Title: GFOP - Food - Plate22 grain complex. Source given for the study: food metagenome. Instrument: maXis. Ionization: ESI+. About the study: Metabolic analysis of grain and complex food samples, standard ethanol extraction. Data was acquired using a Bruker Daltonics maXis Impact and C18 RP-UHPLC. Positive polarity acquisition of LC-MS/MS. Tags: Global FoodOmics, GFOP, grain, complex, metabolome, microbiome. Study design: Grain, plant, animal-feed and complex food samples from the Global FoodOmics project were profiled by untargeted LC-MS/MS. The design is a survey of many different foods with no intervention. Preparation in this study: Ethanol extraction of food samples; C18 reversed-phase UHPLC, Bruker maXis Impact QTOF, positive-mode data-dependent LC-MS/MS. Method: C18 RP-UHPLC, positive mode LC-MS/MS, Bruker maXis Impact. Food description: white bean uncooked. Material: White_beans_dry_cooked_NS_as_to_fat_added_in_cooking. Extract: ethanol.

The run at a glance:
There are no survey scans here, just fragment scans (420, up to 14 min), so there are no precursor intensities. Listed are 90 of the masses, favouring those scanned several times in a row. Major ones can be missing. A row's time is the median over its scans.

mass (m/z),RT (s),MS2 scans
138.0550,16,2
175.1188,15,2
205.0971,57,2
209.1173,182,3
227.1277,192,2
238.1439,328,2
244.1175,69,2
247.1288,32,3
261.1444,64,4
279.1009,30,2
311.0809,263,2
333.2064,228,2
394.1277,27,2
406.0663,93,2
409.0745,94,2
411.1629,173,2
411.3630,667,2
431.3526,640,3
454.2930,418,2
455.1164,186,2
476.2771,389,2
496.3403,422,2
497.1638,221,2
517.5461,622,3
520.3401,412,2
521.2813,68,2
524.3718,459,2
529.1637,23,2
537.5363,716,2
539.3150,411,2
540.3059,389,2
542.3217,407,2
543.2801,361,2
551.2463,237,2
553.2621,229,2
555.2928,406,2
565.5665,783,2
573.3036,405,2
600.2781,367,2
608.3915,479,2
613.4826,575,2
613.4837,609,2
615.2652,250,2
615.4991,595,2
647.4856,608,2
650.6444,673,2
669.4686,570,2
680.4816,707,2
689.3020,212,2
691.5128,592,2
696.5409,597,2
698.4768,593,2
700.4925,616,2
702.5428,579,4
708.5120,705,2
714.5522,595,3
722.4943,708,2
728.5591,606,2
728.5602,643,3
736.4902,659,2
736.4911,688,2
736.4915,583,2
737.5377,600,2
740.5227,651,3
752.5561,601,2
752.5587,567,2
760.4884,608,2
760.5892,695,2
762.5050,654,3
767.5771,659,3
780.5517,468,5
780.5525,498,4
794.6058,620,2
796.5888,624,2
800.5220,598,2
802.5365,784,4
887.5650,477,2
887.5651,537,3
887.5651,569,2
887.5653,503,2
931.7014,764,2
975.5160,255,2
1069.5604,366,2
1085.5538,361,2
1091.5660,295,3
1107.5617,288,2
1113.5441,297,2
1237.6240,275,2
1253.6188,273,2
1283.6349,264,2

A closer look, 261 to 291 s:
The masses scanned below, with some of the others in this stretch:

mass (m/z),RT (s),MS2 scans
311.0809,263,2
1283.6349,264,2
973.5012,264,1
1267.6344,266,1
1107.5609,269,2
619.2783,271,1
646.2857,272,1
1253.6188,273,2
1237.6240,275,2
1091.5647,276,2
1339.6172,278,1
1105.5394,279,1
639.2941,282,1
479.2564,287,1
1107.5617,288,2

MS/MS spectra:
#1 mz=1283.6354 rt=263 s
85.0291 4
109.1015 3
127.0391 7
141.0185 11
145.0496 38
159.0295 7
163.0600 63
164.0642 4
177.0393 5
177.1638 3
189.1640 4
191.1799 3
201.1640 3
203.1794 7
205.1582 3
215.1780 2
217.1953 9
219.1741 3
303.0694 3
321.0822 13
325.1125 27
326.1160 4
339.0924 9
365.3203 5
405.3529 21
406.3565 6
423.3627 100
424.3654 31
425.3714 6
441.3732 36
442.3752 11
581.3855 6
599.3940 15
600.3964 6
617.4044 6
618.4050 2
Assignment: Fragments with one fitting formula: 141.0185 C6H5O4+, 127.0391 C6H7O3+. Formula: undetermined. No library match.

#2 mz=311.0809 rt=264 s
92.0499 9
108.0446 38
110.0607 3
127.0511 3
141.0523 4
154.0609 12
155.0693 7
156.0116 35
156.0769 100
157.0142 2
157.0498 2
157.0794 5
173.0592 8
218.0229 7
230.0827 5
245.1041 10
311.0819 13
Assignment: [M+H]+ of C12H14N4O4S, probably Sulfadimethoxine, COc1cc(NS(=O)(=O)c2ccc(N)cc2)nc(OC)n1. Confidence 0.79.
Chance of each structure for C12H14N4O4S [M+H]+:
- Sulfadimethoxine, COc1cc(NS(=O)(=O)c2ccc(N)cc2)nc(OC)n1 (0.79)
- sulphamoprine, COc1cc(OC)nc(NS(=O)(=O)c2ccc(N)cc2)n1 (0.09)
- Sulfadoxine, COc1ncnc(NS(=O)(=O)c2ccc(N)cc2)c1OC (0.05)
- something else (0.07)

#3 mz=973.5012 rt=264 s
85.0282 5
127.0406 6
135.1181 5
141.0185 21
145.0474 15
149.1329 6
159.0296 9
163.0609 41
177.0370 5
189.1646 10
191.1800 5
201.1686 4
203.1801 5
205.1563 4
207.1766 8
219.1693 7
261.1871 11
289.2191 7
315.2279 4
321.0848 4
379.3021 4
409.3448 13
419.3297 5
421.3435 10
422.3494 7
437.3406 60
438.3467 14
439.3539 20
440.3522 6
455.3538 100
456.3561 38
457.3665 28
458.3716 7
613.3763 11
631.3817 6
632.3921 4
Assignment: Fragments: 613.3763 C36H53O8+, 455.3538 C30H47O3+, 437.3406 C30H45O2+, 189.1646 C14H21+, 163.0609 C6H11O5+, 141.0185 C6H5O4+. [M+H]+ of C48H76O20; a weak lead is CC1(C)CCC2(C(=O)OC3OC(CO)C(O)C(O)C3O)CCC3(C)C(=CCC4C5(C)CCC(OC6OC(C(=O)O)C(O)C(O)C6OC6OC(CO)C(O)C(O)C6O)C(C)(CO)C5CCC43C)C2C1 or something close to it. Confidence 0.51.

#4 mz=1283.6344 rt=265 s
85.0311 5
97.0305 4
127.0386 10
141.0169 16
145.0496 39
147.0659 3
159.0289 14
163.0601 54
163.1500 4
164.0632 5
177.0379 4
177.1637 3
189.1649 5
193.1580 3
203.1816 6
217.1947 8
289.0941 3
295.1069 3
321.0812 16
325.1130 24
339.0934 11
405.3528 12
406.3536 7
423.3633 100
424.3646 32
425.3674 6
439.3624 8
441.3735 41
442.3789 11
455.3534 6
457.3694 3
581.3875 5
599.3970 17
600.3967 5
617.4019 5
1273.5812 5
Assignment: Fragments: 441.3735 C30H49O2+, 423.3633 C30H47O+, 163.0601 C6H11O5+. Ion C60H99O29+, likely [M+H]+ of C60H98O29; structure open. Confidence 0.94.

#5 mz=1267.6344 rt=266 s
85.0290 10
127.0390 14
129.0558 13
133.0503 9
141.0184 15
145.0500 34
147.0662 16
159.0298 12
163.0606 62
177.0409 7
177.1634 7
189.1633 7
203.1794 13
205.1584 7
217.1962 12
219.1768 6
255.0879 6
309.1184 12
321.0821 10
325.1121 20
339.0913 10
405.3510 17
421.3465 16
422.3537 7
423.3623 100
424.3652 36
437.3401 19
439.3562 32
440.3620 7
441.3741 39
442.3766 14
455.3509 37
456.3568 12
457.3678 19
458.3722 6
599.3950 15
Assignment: [M+H]+ of C60H98O28; a weak lead is CC1OC(OC2C(OC3C(OC4CCC5(C)C(CCC6(C)C5CC=C5C7CC(C)(C)CC(OC8OC(CO)C(O)C(O)C8OC8OC(CO)C(O)C(O)C8O)C7(C)CCC56C)C4(C)CO)OC(C(=O)O)C(O)C3O)OC(CO)C(O)C2O)C(O)C(O)C1O or something close to it. Confidence 0.51.

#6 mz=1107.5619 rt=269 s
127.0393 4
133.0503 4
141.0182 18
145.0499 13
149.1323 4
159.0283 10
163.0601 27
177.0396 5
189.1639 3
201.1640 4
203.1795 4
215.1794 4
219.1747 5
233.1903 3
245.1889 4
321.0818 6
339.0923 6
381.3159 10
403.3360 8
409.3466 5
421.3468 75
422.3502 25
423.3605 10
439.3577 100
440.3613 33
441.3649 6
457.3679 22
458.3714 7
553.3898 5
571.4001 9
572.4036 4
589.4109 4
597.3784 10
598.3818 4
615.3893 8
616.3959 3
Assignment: Fragment formulas: 457.3679 C30H49O3+, 439.3577 C30H47O2+, 421.3468 C30H45O+, 163.0601 C6H11O5+. [M+H]+ of C53H86O24; a weak lead is CC1(C)CC2C3=CCC4C5(C)CCC(OC6OC(C(=O)O)C(O)C(O)C6OC6OC(CO)C(O)C(O)C6O)C(C)(CO)C5CCC4(C)C3(C)CCC2(C)C(OC2OCC(O)C(O)C2OC2OC(CO)C(O)C(O)C2O)C1O or something close to it. Confidence 0.53. Class: Organooxygen compounds.

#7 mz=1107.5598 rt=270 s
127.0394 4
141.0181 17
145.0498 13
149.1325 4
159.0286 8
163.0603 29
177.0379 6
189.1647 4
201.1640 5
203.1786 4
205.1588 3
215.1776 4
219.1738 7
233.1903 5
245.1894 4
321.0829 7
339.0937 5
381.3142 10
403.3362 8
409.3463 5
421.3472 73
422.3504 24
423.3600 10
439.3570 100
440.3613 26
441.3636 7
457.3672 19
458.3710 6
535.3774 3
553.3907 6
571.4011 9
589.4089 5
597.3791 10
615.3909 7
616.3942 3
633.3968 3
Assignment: [M+H]+ of C53H86O24; a weak lead is CC1(C)CC2C3=CCC4C5(C)CCC(OC6OC(C(=O)O)C(O)C(O)C6OC6OC(CO)C(O)C(O)C6O)C(C)(CO)C5CCC4(C)C3(C)CCC2(C)C(OC2OCC(O)C(O)C2OC2OC(CO)C(O)C(O)C2O)C1O or something close to it. Confidence 0.53.

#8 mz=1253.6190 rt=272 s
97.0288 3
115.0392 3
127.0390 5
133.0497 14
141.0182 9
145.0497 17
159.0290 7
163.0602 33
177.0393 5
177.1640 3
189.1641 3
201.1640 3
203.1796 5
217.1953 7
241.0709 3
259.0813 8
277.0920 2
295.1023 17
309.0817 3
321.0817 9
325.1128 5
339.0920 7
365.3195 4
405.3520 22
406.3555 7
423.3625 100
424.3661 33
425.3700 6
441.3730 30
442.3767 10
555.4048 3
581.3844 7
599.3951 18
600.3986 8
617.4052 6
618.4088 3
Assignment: [M+H]+ of C59H96O28; a weak lead is CC1(C)CC(OC2OCC(O)C(O)C2OC2OC(CO)C(O)C(O)C2O)C2(C)CCC3(C)C(=CCC4C5(C)CCC(OC6OC(C(=O)O)C(O)C(O)C6OC6OC(CO)C(O)C(O)C6OC6OC(CO)C(O)C(O)C6O)C(C)(CO)C5CCC43C)C2C1 or something close to it. Confidence 0.51.

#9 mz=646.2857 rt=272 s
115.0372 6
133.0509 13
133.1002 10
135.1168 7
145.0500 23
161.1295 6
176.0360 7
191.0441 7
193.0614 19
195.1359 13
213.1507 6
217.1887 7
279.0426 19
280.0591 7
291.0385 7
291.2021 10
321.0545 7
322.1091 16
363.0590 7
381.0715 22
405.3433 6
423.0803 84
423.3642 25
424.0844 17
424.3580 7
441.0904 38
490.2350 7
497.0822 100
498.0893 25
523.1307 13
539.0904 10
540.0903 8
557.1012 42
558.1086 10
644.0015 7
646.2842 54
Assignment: Fragments with one fitting formula: 145.0500 C6H9O4+, 135.1168 C10H15+, 133.0509 C6H5N4+. Formula: undetermined. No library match.

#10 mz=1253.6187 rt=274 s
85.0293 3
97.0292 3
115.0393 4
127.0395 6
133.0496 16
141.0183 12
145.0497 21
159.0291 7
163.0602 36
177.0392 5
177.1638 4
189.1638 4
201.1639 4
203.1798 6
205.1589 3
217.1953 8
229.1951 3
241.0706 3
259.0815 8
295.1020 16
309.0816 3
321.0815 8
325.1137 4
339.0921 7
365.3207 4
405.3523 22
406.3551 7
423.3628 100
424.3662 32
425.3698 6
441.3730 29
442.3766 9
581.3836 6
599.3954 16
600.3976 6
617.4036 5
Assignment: [M+H]+ of C59H96O28; a weak lead is CC1(C)CC(OC2OCC(O)C(O)C2OC2OC(CO)C(O)C(O)C2O)C2(C)CCC3(C)C(=CCC4C5(C)CCC(OC6OC(C(=O)O)C(O)C(O)C6OC6OC(CO)C(O)C(O)C6OC6OC(CO)C(O)C(O)C6O)C(C)(CO)C5CCC43C)C2C1 or something close to it. Confidence 0.51.

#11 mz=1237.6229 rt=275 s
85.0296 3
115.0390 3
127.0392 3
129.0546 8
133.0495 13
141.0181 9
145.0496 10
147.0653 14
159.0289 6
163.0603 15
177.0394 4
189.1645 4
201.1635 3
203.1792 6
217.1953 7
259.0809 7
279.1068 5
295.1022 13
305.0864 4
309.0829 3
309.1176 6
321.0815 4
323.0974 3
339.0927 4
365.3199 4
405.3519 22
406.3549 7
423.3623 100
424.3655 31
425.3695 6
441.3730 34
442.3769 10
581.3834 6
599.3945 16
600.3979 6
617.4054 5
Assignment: Ion C59H97O27+, likely [M+H]+ of C59H96O27; structure open. Confidence 0.96.
Chance of each structure for C59H96O27 [M+H]+:
- CC1OC(OC2C(OC3C(C(=O)O)OC(OC4CCC5(C)C(CCC6(C)C5CCC57OCC8(CCC(C)(C)CC85)C(O)CC67C)C4(C)C)C(OC4OC(CO)C(OC5OC(CO)C(O)C5O)C(O)C4O)C3O)OC(CO)C(O)C2O)C(O)C(O)C1O (0.07)
- CC1OC(OC2C(OC3C(O)C(C(=O)O)OC(OC4CCC5(C)C(CCC6(C)C5CCC57OCC8(CCC(C)(C)CC85)C(O)CC67C)C4(C)C)C3OC3OC(CO)C(OC4OCC(O)C(O)C4O)C(O)C3O)OC(CO)C(O)C2O)C(O)C(O)C1O (0.06)
- CC1OC(OC2C(OC3C(OC4CCC5(C)C(CCC6(C)C5CC=C5C7CC(C)(C)CC(OC8OCC(O)C(O)C8OC8OC(CO)C(O)C(O)C8O)C7(C)CCC56C)C4(C)CO)OC(C(=O)O)C(O)C3O)OC(CO)C(O)C2O)C(O)C(O)C1O (0.04)
- something else (0.83)

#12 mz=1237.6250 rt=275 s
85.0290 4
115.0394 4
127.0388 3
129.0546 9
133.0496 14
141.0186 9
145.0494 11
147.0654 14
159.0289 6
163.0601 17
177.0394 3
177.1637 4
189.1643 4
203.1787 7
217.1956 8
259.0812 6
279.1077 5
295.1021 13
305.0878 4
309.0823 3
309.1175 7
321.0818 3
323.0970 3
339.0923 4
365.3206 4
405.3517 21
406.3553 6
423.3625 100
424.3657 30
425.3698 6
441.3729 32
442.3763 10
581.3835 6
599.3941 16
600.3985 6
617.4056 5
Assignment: Fragment formulas: 441.3729 C30H49O2+, 423.3625 C30H47O+, 405.3517 C30H45+. Ion C59H97O27+, likely [M+H]+ of C59H96O27; structure open. Confidence 0.96.
Chance of each structure for C59H96O27 [M+H]+:
- CC1OC(OC2C(OC3C(C(=O)O)OC(OC4CCC5(C)C(CCC6(C)C5CCC57OCC8(CCC(C)(C)CC85)C(O)CC67C)C4(C)C)C(OC4OC(CO)C(OC5OC(CO)C(O)C5O)C(O)C4O)C3O)OC(CO)C(O)C2O)C(O)C(O)C1O (0.07)
- CC1OC(OC2C(OC3C(O)C(C(=O)O)OC(OC4CCC5(C)C(CCC6(C)C5CCC57OCC8(CCC(C)(C)CC85)C(O)CC67C)C4(C)C)C3OC3OC(CO)C(OC4OCC(O)C(O)C4O)C(O)C3O)OC(CO)C(O)C2O)C(O)C(O)C1O (0.06)
- CC1OC(OC2C(OC3C(OC4CCC5(C)C(CCC6(C)C5CC=C5C7CC(C)(C)CC(OC8OCC(O)C(O)C8OC8OC(CO)C(O)C(O)C8O)C7(C)CCC56C)C4(C)CO)OC(C(=O)O)C(O)C3O)OC(CO)C(O)C2O)C(O)C(O)C1O (0.04)
- something else (0.83)

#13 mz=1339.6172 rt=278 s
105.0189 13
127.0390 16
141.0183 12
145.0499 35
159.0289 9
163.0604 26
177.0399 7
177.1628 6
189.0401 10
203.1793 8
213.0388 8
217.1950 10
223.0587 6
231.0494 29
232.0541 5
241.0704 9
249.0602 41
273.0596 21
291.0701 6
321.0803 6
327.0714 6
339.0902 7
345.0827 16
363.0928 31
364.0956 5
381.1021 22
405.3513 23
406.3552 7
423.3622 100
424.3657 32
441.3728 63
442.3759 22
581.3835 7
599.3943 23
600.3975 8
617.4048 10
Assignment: Best ion formula, uncertain: C62H99O31+. Confidence 0.79.

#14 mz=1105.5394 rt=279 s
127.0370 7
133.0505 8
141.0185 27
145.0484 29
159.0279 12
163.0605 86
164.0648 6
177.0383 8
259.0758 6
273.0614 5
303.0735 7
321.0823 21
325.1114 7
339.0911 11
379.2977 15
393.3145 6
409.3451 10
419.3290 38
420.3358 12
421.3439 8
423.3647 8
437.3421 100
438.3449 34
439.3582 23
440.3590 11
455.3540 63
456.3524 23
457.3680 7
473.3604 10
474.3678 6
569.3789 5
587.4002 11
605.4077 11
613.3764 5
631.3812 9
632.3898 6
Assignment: Fragments with one fitting formula: 163.0605 C6H11O5+, 141.0185 C6H5O4+. Often a marker: 163.0605 (hexose oxonium); isomers are possible. Formula: undetermined. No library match.

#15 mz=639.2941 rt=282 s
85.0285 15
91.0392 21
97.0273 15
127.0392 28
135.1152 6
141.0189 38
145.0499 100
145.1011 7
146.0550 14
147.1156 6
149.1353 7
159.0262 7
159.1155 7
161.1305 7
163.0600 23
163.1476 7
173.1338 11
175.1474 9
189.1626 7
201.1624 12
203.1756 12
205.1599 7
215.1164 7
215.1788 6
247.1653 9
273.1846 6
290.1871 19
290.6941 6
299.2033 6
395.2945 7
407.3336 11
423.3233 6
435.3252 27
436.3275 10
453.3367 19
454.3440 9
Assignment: Fragments with one fitting formula: 145.0499 C6H9O4+, 141.0189 C6H5O4+, 127.0392 C6H7O3+, 91.0392 C3H7O3+, 85.0285 C4H5O2+. Formula: undetermined. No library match.

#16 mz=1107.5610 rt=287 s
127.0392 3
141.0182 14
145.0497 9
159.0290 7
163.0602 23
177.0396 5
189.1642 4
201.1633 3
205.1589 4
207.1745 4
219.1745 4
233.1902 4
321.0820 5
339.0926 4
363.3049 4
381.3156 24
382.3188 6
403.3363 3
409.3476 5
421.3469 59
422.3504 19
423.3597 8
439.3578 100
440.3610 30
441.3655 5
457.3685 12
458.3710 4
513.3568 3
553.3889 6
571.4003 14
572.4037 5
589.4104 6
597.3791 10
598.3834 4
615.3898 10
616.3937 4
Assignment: [M+H]+ of C53H86O24; a weak lead is CC1(C)CC2C3=CCC4C5(C)CCC(OC6OC(C(=O)O)C(O)C(O)C6OC6OC(CO)C(O)C(O)C6O)C(C)(CO)C5CCC4(C)C3(C)CCC2(C)C(OC2OCC(O)C(O)C2OC2OC(CO)C(O)C(O)C2O)C1O or something close to it. Confidence 0.53. Class: Organooxygen compounds.

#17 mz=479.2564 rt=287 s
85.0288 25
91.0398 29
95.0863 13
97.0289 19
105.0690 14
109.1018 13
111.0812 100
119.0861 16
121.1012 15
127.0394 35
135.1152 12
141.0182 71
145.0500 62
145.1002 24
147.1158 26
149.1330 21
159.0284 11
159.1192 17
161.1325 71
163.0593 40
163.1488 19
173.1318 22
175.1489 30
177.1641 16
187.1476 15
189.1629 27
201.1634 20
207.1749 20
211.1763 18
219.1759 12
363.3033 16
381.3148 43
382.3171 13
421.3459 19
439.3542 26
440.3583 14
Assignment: Fragments with one fitting formula: 161.1325 C12H17+, 145.0500 C6H9O4+, 127.0394 C6H7O3+, 111.0812 C7H11O+, 91.0398 C3H7O3+. Tentative formulas, best first: C26H40O6P+ 0.20. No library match.

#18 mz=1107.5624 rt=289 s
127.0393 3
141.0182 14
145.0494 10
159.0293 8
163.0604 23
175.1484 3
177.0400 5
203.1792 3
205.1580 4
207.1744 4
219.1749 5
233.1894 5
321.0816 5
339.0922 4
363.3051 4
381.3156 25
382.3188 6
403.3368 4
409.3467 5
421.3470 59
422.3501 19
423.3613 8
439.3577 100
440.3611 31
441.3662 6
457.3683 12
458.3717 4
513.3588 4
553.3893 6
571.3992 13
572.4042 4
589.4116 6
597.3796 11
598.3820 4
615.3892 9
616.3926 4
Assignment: [M+H]+ of C53H86O24; a weak lead is CC1(C)CC2C3=CCC4C5(C)CCC(OC6OC(C(=O)O)C(O)C(O)C6OC6OC(CO)C(O)C(O)C6O)C(C)(CO)C5CCC4(C)C3(C)CCC2(C)C(OC2OCC(O)C(O)C2OC2OC(CO)C(O)C(O)C2O)C1O or something close to it. Confidence 0.53.

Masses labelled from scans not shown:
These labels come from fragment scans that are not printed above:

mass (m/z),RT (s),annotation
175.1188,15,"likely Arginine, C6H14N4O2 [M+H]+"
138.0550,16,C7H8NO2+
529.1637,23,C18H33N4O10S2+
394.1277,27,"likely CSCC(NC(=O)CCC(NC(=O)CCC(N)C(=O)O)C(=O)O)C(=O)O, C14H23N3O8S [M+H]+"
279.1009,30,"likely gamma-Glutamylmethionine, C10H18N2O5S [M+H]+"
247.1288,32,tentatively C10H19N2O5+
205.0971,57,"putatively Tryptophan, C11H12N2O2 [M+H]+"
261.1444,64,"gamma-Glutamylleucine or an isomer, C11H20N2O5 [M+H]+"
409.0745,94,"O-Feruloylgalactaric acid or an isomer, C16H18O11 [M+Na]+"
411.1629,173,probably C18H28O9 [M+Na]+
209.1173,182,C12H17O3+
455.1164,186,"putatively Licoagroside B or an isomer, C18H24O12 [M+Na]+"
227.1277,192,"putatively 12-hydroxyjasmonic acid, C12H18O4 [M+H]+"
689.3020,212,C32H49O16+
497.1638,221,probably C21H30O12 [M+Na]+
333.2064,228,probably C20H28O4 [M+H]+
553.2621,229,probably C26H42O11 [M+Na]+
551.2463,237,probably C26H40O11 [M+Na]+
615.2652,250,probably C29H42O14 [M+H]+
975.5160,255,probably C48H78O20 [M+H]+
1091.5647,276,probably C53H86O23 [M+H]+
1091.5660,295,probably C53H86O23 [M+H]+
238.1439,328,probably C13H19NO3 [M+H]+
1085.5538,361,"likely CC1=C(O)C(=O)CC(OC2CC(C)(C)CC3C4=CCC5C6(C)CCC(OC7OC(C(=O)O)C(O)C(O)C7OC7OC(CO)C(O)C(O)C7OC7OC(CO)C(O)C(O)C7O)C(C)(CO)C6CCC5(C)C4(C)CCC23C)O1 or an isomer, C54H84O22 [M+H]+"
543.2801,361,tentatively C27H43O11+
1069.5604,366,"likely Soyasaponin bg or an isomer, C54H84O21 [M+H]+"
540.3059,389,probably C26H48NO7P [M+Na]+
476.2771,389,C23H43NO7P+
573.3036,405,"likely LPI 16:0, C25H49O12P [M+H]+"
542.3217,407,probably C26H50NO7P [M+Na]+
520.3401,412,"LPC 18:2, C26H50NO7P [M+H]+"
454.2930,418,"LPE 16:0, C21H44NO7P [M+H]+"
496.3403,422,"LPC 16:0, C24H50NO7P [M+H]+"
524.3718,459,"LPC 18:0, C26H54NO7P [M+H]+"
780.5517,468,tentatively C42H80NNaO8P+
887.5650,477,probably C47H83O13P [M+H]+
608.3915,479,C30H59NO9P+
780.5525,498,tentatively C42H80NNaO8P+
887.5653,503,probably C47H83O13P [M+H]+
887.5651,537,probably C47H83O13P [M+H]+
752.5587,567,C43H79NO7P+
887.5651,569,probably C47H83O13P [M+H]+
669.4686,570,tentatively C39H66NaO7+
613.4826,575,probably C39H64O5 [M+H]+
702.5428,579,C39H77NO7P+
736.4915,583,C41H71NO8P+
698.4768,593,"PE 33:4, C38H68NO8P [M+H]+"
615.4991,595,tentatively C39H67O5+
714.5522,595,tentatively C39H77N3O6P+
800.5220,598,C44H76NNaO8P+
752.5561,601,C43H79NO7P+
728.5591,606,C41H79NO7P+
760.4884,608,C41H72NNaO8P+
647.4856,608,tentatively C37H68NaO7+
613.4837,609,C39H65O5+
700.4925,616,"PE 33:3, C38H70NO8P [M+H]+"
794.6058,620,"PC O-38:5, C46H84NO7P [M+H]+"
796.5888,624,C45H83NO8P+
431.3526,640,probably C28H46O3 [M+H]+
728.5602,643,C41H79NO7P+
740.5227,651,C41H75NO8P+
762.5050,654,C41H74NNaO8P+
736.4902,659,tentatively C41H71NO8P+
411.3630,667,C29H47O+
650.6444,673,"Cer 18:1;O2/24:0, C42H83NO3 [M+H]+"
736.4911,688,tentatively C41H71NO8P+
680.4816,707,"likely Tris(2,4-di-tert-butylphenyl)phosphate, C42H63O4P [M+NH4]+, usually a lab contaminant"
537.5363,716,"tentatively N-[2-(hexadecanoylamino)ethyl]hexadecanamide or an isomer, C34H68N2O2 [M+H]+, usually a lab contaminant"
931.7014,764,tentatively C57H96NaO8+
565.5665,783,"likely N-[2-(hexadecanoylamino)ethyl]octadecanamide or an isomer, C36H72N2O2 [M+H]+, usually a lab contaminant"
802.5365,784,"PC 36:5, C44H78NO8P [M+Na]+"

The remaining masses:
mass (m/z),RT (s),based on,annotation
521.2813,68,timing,probably [2M+H]+ of the molecule that gives 261.1444 (gamma-Glutamylleucine or an isomer)
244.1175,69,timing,probably [M+H-NH3]+ of the molecule that gives 261.1444 (gamma-Glutamylleucine or an isomer)
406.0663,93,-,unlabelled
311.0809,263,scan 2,"likely Sulfadimethoxine, C12H14N4O4S [M+H]+, often an added standard"
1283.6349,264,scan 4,probably C60H98O29 [M+H]+
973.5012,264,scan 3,"tentatively CC1(C)CCC2(C(=O)OC3OC(CO)C(O)C(O)C3O)CCC3(C)C(=CCC4C5(C)CCC(OC6OC(C(=O)O)C(O)C(O)C6OC6OC(CO)C(O)C(O)C6O)C(C)(CO)C5CCC43C)C2C1 or an isomer, C48H76O20 [M+H]+"
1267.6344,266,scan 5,"tentatively CC1OC(OC2C(OC3C(OC4CCC5(C)C(CCC6(C)C5CC=C5C7CC(C)(C)CC(OC8OC(CO)C(O)C(O)C8OC8OC(CO)C(O)C(O)C8O)C7(C)CCC56C)C4(C)CO)OC(C(=O)O)C(O)C3O)OC(CO)C(O)C2O)C(O)C(O)C1O or an isomer, C60H98O28 [M+H]+"
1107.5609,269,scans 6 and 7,"tentatively CC1(C)CC2C3=CCC4C5(C)CCC(OC6OC(C(=O)O)C(O)C(O)C6OC6OC(CO)C(O)C(O)C6O)C(C)(CO)C5CCC4(C)C3(C)CCC2(C)C(OC2OCC(O)C(O)C2OC2OC(CO)C(O)C(O)C2O)C1O or an isomer, C53H86O24 [M+H]+"
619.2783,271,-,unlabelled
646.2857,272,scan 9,unlabelled
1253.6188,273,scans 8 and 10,"tentatively CC1(C)CC(OC2OCC(O)C(O)C2OC2OC(CO)C(O)C(O)C2O)C2(C)CCC3(C)C(=CCC4C5(C)CCC(OC6OC(C(=O)O)C(O)C(O)C6OC6OC(CO)C(O)C(O)C6OC6OC(CO)C(O)C(O)C6O)C(C)(CO)C5CCC43C)C2C1 or an isomer, C59H96O28 [M+H]+"
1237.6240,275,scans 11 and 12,probably C59H96O27 [M+H]+
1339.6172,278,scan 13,tentatively C62H99O31+
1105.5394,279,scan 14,unlabelled
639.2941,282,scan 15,unlabelled
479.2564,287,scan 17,unlabelled
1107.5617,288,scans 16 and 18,"tentatively CC1(C)CC2C3=CCC4C5(C)CCC(OC6OC(C(=O)O)C(O)C(O)C6OC6OC(CO)C(O)C(O)C6O)C(C)(CO)C5CCC4(C)C3(C)CCC2(C)C(OC2OCC(O)C(O)C2OC2OC(CO)C(O)C(O)C2O)C1O or an isomer, C53H86O24 [M+H]+"
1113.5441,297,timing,probably [M+Na]+ of the molecule that gives 1091.5660 (C53H86O23)
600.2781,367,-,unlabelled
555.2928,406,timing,probably [M+H-H2O]+ of the molecule that gives 573.3036 (likely LPI 16:0)
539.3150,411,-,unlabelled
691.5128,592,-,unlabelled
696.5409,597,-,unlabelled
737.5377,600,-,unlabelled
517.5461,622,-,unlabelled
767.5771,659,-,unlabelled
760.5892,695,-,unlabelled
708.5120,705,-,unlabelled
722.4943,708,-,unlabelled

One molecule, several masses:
- At 64 s, 3 masses probably come from one molecule, gamma-Glutamylleucine or an isomer (C11H20N2O5): 261.1444 [M+H]+, 521.2813 [2M+H]+ and 244.1175 [M+H-NH3]+.
- At 295 s, 2 masses probably come from one molecule, C53H86O23: 1091.5660 [M+H]+ and 1113.5441 [M+Na]+.
- At 405 s, 2 masses probably come from one molecule, likely LPI 16:0 (C25H49O12P): 573.3036 [M+H]+ and 555.2928 [M+H-H2O]+.